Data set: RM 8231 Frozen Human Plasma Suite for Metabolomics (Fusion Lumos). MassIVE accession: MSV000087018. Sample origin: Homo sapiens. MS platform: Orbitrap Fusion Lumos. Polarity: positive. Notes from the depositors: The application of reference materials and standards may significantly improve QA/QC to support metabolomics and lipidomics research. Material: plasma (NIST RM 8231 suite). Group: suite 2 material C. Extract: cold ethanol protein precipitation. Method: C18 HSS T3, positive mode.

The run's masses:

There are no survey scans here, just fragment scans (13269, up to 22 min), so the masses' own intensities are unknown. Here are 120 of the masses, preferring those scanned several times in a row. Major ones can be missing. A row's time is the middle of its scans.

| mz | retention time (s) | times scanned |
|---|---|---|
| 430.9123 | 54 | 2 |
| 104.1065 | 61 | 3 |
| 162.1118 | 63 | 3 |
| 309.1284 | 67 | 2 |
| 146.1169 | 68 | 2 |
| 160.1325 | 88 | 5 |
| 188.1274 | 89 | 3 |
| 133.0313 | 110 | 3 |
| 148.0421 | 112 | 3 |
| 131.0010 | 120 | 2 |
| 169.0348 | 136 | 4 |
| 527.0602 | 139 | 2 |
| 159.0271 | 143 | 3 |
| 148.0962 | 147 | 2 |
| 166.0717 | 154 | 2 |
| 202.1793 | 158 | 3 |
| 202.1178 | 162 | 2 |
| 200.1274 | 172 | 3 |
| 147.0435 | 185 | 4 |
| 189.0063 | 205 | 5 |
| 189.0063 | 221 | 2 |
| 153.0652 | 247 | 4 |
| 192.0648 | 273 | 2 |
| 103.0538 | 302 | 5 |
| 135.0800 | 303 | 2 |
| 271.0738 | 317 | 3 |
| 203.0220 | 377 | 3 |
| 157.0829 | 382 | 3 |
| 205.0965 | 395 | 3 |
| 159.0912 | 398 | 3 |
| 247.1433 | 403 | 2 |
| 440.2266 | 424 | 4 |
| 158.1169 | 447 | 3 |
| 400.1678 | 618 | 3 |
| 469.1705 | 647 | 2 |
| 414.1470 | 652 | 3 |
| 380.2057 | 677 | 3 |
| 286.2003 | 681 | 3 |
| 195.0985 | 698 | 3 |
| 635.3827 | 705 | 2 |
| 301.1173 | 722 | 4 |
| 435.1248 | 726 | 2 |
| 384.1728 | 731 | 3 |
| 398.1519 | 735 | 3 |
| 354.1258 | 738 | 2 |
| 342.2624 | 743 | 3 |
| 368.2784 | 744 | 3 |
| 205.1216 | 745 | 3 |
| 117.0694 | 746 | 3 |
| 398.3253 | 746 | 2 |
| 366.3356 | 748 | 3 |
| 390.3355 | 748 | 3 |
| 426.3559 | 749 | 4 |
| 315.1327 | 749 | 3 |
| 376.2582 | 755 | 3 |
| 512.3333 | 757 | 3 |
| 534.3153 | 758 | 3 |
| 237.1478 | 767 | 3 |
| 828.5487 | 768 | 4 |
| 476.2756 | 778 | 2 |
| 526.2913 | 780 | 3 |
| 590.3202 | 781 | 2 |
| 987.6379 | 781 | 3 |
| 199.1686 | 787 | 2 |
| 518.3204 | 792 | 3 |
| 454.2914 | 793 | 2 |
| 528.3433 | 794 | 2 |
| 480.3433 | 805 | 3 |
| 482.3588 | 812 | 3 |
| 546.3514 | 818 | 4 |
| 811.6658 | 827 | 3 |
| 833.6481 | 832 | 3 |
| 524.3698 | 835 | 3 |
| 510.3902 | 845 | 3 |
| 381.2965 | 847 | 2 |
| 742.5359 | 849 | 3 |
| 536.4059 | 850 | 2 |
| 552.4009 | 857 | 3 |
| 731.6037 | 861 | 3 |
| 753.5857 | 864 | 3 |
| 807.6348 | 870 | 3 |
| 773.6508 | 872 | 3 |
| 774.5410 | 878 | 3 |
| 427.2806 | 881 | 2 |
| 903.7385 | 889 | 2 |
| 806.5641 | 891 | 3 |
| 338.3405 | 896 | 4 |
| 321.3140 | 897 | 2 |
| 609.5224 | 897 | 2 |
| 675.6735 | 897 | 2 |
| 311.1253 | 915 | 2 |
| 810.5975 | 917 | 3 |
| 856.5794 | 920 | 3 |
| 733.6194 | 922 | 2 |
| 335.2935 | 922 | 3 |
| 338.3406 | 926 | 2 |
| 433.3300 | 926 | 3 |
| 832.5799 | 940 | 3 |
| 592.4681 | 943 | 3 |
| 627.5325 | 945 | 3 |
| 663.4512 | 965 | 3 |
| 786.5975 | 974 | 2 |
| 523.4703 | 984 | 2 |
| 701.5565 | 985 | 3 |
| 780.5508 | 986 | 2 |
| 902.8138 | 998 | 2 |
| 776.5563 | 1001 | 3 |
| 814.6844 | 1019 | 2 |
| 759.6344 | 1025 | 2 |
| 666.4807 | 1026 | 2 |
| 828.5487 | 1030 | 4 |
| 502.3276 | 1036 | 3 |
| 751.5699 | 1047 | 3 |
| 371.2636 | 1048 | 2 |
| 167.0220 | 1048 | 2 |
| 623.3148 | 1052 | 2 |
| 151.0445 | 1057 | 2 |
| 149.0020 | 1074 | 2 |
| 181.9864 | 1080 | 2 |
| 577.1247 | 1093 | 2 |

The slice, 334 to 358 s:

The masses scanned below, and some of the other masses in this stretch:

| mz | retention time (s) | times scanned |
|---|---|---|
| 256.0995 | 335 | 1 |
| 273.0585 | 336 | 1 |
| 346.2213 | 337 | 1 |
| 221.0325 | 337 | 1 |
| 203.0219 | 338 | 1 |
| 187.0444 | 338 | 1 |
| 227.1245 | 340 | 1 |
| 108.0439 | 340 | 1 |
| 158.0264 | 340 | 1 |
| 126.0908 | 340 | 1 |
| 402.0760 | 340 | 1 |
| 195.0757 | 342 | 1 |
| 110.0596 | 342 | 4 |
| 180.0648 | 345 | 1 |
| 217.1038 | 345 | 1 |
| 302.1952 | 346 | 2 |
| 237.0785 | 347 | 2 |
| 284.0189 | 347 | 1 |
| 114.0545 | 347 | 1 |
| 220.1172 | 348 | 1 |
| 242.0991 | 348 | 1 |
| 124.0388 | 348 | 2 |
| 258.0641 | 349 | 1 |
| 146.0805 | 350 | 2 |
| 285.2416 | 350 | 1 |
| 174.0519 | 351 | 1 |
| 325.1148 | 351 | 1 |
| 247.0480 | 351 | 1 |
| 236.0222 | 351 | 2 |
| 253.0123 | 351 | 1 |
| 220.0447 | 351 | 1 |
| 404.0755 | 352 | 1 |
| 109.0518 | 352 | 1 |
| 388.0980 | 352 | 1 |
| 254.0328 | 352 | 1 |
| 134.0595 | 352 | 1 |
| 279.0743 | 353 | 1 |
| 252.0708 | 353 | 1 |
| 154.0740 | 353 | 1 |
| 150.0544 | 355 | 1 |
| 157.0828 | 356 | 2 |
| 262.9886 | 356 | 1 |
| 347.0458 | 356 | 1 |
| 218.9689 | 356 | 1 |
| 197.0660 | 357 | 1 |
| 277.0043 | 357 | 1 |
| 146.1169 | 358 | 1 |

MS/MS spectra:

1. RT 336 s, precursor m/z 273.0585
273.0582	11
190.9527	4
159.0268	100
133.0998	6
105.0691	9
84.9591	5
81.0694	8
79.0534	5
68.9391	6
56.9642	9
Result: Small ions: 105.0691 C8H9+, 81.0694 C6H9+, 79.0534 C6H7+. No confident formula. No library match.

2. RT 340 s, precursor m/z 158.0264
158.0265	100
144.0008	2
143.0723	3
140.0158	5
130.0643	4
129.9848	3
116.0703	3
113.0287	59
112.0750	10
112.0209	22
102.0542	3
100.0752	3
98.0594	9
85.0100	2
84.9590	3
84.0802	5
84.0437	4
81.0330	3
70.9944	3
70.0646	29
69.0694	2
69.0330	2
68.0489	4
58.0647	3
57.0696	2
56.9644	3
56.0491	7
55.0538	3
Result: C6H8NO2S+; most likely C6H7NO2S as [M+H]+. No structure assigned. Confidence 0.98.
Candidates for C6H7NO2S [M+H]+, with the chance of each:
  Cc1ncsc1CC(=O)O (41%)
  not listed (59%)
Fragment ions:
  m/z 55.0538 C4H7+ loss of C2HNO2S
  m/z 56.0491 C3H6N+ loss of C3H2O2S
  m/z 58.0647 C3H8N+ loss of C3O2S
  m/z 68.0489 C4H6N+ loss of C2H2O2S
  m/z 70.0646 C4H8N+ loss of C2O2S
  m/z 70.9944 C3H3S+ loss of C3H5NO2
  m/z 81.0330 C5H5O+ loss of CH3NOS
  m/z 84.0437 C4H6NO+ loss of C2H2OS
  m/z 85.0100 C4H5S+ loss of C2H3NO2
  m/z 98.0594 C5H8NO+ loss of COS
  m/z 112.0209 C5H6NS+ loss of CH2O2
  m/z 140.0158 C6H6NOS+ loss of H2O
  m/z 158.0265 C6H8NO2S+ (precursor)

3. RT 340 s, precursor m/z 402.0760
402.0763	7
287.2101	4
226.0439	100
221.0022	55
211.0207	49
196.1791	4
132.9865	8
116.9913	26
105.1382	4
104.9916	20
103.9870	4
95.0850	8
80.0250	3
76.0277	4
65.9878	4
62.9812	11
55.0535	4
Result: Mass differences fit C6H8O6 to 226.0439. Small ions: 95.0850 C7H11+. No confident formula. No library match.

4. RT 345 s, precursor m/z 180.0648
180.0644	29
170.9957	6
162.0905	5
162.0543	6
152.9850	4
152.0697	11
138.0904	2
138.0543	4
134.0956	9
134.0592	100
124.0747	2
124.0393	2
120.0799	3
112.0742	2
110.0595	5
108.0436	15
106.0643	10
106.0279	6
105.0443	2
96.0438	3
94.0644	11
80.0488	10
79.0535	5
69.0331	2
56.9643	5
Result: Ion formula C9H10NO3+; adduct and structure open. Confidence 0.99.
Candidates for C9H9NO3 [M+H]+, with the chance of each:
  CC1C(=O)OCc2ccc(C=O)n21 (26%)
  not listed (74%)
Fragment ions:
  m/z 79.0535 C6H7+ loss of C3H3NO3
  m/z 80.0488 C5H6N+ loss of C4H4O3
  m/z 94.0644 C6H8N+ loss of C3H2O3
  m/z 106.0279 C6H4NO+ loss of C3H6O2
  m/z 106.0643 C7H8N+ loss of C2H2O3
  m/z 108.0436 C6H6NO+ loss of C3H4O2
  m/z 110.0595 C6H8NO+ loss of C3H2O2
  m/z 134.0592 C8H8NO+ loss of CH2O2
  m/z 152.0697 C8H10NO2+ loss of CO
  m/z 162.0543 C9H8NO2+ loss of H2O
  m/z 180.0644 C9H10NO3+ (precursor)

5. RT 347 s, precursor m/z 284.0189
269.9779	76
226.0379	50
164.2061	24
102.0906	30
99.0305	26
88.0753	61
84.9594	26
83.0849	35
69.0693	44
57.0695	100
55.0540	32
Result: Small ions: 83.0849 C6H11+, 69.0693 C5H9+, 57.0695 C4H9+, 55.0540 C4H7+. No confident formula. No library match.

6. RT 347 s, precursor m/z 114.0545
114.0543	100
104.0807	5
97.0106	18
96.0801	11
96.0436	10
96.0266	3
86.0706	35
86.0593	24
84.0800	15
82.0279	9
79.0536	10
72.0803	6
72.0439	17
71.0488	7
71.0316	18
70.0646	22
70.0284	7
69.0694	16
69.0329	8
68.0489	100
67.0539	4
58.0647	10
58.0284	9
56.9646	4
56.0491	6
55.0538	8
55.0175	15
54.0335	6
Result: C5H8NO2+; most likely C5H7NO2 as [M+H]+. No structure assigned. Confidence 0.87.
Fragment ions:
  m/z 54.0335 C3H4N+ loss of C2H4O2
  m/z 55.0175 C3H3O+ loss of C2H5NO
  m/z 55.0538 C4H7+ loss of CHNO2
  m/z 56.0491 C3H6N+ loss of C2H2O2
  m/z 58.0284 C2H4NO+ loss of C3H4O
  m/z 58.0647 C3H8N+ loss of C2O2
  m/z 68.0489 C4H6N+ loss of CH2O2
  m/z 69.0329 C4H5O+ loss of CH3NO
  m/z 70.0284 C3H4NO+ loss of C2H4O
  m/z 70.0646 C4H8N+ loss of CO2
  m/z 71.0488 C4H7O+ loss of HNCO
  m/z 72.0439 C3H6NO+ loss of C2H2O
  m/z 82.0279 C4H4NO+ loss of CH4O
  m/z 86.0593 C4H8NO+ loss of CO
  m/z 96.0436 C5H6NO+ loss of H2O
  m/z 114.0543 C5H8NO2+ (precursor)

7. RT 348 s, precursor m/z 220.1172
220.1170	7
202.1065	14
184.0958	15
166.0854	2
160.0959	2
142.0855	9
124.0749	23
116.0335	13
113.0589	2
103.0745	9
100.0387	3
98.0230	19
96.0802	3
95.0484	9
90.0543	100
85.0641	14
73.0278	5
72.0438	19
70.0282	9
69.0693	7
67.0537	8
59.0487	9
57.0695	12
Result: C9H17NO5, seen as [M+H]+. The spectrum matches pantothenic acid, CC(C)(CO)C(O)C(=O)NCCC(=O)O (MSI level 2). Belongs to Organic oxygen compounds > Organooxygen compounds.
Fragment ions:
  m/z 57.0695 C4H9+ loss of C5H9NO5
  m/z 59.0487 C3H7O+ loss of C6H11NO4
  m/z 67.0537 C5H7+ loss of C4H11NO5
  m/z 69.0693 C5H9+ loss of C4H9NO5
  m/z 70.0282 C3H4NO+ loss of C6H14O4
  m/z 72.0438 C3H6NO+ loss of C6H12O4
  m/z 73.0278 C3H5O2+ loss of C6H13NO3
  m/z 85.0641 C5H9O+ loss of C4H9NO4
  m/z 90.0543 C3H8NO2+ loss of C6H10O3
  m/z 95.0484 C6H7O+
  m/z 96.0802 C6H10N+ loss of C3H8O5
  m/z 98.0230 C4H4NO2+
  m/z 100.0387 C4H6NO2+ loss of C5H12O3
  m/z 103.0745 C5H11O2+ from *C(O)C(C)(C)CO
  m/z 113.0589 C6H9O2+ loss of C3H9NO3
  m/z 116.0335 C4H6NO3+ from *C(=O)NCCC(=O)O
  m/z 124.0749 C7H10NO+
  m/z 142.0855 C7H12NO2+ loss of C2H6O3
  m/z 160.0959 C7H14NO3+ from *CNC(=O)C(O)C(C)(C)CO
  m/z 166.0854 C9H12NO2+ loss of 3 H2O
  m/z 184.0958 C9H14NO3+ loss of 2 H2O
  m/z 202.1065 C9H16NO4+ loss of H2O
  m/z 220.1170 C9H18NO5+ (precursor)

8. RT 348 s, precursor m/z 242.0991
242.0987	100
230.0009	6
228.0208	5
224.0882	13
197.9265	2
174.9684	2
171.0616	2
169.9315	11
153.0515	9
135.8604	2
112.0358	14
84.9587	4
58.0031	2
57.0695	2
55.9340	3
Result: Comes out with scan 7, and the two masses fit one molecule, C9H17NO5, as [M+H]+ there and [M+Na]+ here. [M+Na]+ of C9H17NO5, probably pantothenic acid, CC(C)(CO)C(O)C(=O)NCCC(=O)O. Confidence 0.74. Likely class: Organooxygen compounds.
Candidates for C9H17NO5 [M+Na]+, with the chance of each:
  pantothenic acid, CC(C)(CO)C(O)C(=O)NCCC(=O)O (74%)
  CC(C)(CO)C(O)C(=O)OCCC(N)=O (4%)
  not listed (22%)
Fragment ions:
  m/z 57.0695 C4H9+ loss of C5H8NNaO5
  m/z 112.0358 C3H7NNaO2+ loss of C6H10O3
  m/z 153.0515 C6H10NaO3+ loss of C3H7NO2
  m/z 171.0616 C6H12NaO4+ loss of C3H5NO
  m/z 224.0882 C9H15NNaO4+ loss of H2O
  m/z 242.0987 C9H17NNaO5+ (precursor)

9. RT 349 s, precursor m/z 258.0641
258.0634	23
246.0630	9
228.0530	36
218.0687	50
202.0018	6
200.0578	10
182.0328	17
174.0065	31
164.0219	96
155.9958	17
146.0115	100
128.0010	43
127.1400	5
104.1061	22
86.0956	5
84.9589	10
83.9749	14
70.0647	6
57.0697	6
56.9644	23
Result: Probably not a sample metabolite as such: calcium adduct ion, CaC9H16NO5+. Confidence 0.90.

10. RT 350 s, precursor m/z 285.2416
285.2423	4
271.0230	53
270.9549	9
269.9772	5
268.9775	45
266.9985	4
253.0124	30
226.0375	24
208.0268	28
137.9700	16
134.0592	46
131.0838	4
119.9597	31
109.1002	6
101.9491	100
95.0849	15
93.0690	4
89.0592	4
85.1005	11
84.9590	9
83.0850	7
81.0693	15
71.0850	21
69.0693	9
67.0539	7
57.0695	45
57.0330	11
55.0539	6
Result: Ion formula C17H33O3+; adduct and structure open. This scan alone may not settle the call. Much of the strong signal is not assigned to this ion.

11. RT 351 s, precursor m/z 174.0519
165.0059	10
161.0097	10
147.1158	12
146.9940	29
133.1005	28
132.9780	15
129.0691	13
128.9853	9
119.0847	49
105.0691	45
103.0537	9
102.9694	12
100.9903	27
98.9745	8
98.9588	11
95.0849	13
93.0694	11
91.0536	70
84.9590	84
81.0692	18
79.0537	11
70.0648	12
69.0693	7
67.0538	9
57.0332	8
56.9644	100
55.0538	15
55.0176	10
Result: Best ion formula, uncertain: C8H9NNaO2+. Much of the strong signal is not assigned to this ion.

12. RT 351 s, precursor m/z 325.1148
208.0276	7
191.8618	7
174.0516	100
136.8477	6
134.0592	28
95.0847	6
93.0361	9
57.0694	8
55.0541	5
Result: [2M+Na]+ of C8H9NO2, probably Acetaminophen, CC(=O)Nc1ccc(O)cc1. Another ion of the same compound would help confirm this. Confidence 0.85.
Fragment ions:
  m/z 55.0541 C4H7+
  m/z 57.0694 C4H9+
  m/z 95.0847 C7H11+
  m/z 134.0592 C8H8NO+ from *c1ccc(NC(C)=O)cc1
  m/z 174.0516 C8H9NNaO2+ loss of C8H9NO2

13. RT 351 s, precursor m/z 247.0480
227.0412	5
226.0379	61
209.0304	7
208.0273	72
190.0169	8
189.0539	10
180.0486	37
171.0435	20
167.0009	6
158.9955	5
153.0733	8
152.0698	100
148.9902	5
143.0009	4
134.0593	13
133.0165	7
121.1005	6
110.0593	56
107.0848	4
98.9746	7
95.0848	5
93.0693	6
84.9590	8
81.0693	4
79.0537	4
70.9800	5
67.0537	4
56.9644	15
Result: Probably not a sample metabolite as such: calcium adduct ion, CaC8H15O6+. Confidence 0.59.

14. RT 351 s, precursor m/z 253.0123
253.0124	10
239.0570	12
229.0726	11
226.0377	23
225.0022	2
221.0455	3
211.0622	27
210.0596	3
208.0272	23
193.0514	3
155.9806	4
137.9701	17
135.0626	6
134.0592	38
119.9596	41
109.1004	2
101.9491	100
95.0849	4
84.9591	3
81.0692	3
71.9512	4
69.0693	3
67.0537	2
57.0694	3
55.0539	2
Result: Probably not a sample metabolite as such: calcium adduct ion, CaC8H9N2O5+. Confidence 0.57.

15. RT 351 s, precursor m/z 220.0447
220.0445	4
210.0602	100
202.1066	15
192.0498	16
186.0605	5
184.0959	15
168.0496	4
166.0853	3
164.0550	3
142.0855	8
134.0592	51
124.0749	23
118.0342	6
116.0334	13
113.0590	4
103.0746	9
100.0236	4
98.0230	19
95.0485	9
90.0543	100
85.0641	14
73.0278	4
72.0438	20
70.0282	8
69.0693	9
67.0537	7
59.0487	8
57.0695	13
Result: Mass differences fit CO to 192.0498. Small ions: 116.0334 C4H6NO3+, 98.0230 C4H4NO2+, 90.0543 C3H8NO2+, 72.0438 C3H6NO+, 70.0282 C3H4NO+, 59.0487 C3H7O+. No confident formula. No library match.

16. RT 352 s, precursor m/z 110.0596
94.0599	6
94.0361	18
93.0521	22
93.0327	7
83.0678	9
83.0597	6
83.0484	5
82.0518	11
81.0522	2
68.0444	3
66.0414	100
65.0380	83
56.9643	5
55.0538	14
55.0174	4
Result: Ion formula C6H8NO+; adduct and structure open. Much of the strong signal is not assigned to this ion.

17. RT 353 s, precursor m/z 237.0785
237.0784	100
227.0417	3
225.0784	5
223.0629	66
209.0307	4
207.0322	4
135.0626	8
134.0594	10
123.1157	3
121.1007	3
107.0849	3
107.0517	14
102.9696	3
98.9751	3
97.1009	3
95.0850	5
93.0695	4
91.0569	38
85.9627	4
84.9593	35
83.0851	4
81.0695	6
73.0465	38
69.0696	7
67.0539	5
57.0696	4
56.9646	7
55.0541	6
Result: Reads as siloxane background ion. This scan alone may not settle the call. Confidence 0.93.

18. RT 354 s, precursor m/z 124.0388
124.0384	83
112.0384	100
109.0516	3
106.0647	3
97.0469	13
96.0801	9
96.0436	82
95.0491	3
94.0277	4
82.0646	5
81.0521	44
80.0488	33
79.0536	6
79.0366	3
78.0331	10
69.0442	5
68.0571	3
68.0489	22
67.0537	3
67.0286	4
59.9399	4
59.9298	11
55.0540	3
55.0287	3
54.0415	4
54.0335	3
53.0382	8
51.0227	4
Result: C6H6NO2+; most likely C6H5NO2 as [M+H]+. No structure assigned. Confidence 0.81.
Fragment ions:
  m/z 53.0382 C4H5+ loss of C2HNO2
  m/z 68.0489 C4H6N+ loss of C2O2
  m/z 78.0331 C5H4N+ loss of CH2O2
  m/z 80.0488 C5H6N+ loss of CO2
  m/z 94.0277 C5H4NO+ loss of CH2O
  m/z 96.0436 C5H6NO+ loss of CO
  m/z 124.0384 C6H6NO2+ (precursor)

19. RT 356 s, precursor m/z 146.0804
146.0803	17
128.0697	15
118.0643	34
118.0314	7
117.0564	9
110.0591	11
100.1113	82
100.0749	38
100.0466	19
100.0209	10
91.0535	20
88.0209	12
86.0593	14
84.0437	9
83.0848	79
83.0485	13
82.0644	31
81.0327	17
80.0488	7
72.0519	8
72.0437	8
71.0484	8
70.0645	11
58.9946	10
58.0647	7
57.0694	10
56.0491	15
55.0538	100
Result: Best ion formula, uncertain: C6H12NO3+. This scan alone may not settle the call. Confidence 0.83.
Fragment ions:
  m/z 55.0538 C4H7+ loss of C2H5NO3
  m/z 56.0491 C3H6N+ loss of C3H6O3
  m/z 57.0694 C4H9+ loss of C2H3NO3
  m/z 58.0647 C3H8N+ loss of C3H4O3
  m/z 70.0645 C4H8N+ loss of C2H4O3
  m/z 71.0484 C4H7O+ loss of C2H5NO2
  m/z 72.0437 C3H6NO+ loss of C3H6O2
  m/z 80.0488 C5H6N+
  m/z 81.0327 C5H5O+
  m/z 82.0644 C5H8N+ loss of CH2O2 + H2O
  m/z 83.0485 C5H7O+ loss of CH5NO2
  m/z 84.0437 C4H6NO+ loss of C2H6O2
  m/z 86.0593 C4H8NO+ loss of C2H4O2
  m/z 100.0749 C5H10NO+ loss of CH2O2
  m/z 110.0591 C6H8NO+ loss of 2 H2O
  m/z 128.0697 C6H10NO2+ loss of H2O
  m/z 146.0803 C6H12NO3+ (precursor)

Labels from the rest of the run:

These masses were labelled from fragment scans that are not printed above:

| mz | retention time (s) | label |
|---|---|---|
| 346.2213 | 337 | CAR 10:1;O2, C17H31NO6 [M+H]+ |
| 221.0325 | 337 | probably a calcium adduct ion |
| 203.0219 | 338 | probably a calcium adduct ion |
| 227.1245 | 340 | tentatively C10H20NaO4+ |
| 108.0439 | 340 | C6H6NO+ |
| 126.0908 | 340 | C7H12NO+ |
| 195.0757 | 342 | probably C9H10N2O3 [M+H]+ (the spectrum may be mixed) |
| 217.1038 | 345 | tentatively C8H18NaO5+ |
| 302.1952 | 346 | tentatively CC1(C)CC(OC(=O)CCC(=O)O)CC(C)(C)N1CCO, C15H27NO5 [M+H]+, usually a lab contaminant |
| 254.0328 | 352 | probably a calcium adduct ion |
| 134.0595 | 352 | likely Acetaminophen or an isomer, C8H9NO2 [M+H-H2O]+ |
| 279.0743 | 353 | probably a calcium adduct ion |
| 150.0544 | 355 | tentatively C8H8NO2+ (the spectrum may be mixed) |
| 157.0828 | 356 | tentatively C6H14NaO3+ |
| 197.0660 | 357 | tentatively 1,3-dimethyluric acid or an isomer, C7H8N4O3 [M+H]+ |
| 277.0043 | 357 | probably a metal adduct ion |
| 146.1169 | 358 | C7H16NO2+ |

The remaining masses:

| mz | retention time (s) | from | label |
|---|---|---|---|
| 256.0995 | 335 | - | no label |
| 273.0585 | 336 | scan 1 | no label |
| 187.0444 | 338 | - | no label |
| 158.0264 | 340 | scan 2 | probably C6H7NO2S [M+H]+ |
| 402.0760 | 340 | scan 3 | no label |
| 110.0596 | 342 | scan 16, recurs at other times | probably C6H8NO+ (the spectrum may be mixed) (perhaps background, or a peak's tail) |
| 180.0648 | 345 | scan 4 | C9H10NO3+ |
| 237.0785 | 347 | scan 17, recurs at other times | probably a siloxane background ion (perhaps background, or a peak's tail) |
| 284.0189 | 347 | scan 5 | no label |
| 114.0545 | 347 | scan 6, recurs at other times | probably C5H7NO2 [M+H]+ (perhaps background, or a peak's tail) |
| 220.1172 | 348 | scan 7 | putatively pantothenic acid, C9H17NO5 [M+H]+ |
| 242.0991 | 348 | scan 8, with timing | probably [M+Na]+ of the molecule that gives 220.1172 (putatively pantothenic acid) |
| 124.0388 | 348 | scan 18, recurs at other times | probably C6H5NO2 [M+H]+ (perhaps background, or a peak's tail) |
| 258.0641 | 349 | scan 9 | probably a calcium adduct ion |
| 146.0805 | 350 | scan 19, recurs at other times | tentatively C6H12NO3+ (perhaps background, or a peak's tail) |
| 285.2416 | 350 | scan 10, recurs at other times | probably C17H33O3+ (the spectrum may be mixed) (perhaps background, or a peak's tail) |
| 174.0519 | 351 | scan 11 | tentatively C8H9NNaO2+ (the spectrum may be mixed) |
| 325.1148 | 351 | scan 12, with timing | probably [2M+Na]+ of the molecule that gives 134.0595 (likely Acetaminophen or an isomer) |
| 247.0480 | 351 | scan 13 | probably a calcium adduct ion |
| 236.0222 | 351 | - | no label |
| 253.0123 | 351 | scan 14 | probably a calcium adduct ion |
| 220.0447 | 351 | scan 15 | no label |
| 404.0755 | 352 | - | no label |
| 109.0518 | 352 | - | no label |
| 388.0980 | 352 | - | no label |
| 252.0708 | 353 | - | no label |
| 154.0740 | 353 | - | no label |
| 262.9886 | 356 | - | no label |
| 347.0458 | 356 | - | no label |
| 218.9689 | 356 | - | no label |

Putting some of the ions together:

- At 348 s, 2 masses probably come from one molecule, putatively pantothenic acid (C9H17NO5): 220.1172 [M+H]+ and 242.0991 [M+Na]+.
- At 352 s, 2 masses probably come from one molecule, likely Acetaminophen or an isomer (C8H9NO2): 134.0595 [M+H-H2O]+ and 325.1148 [2M+Na]+.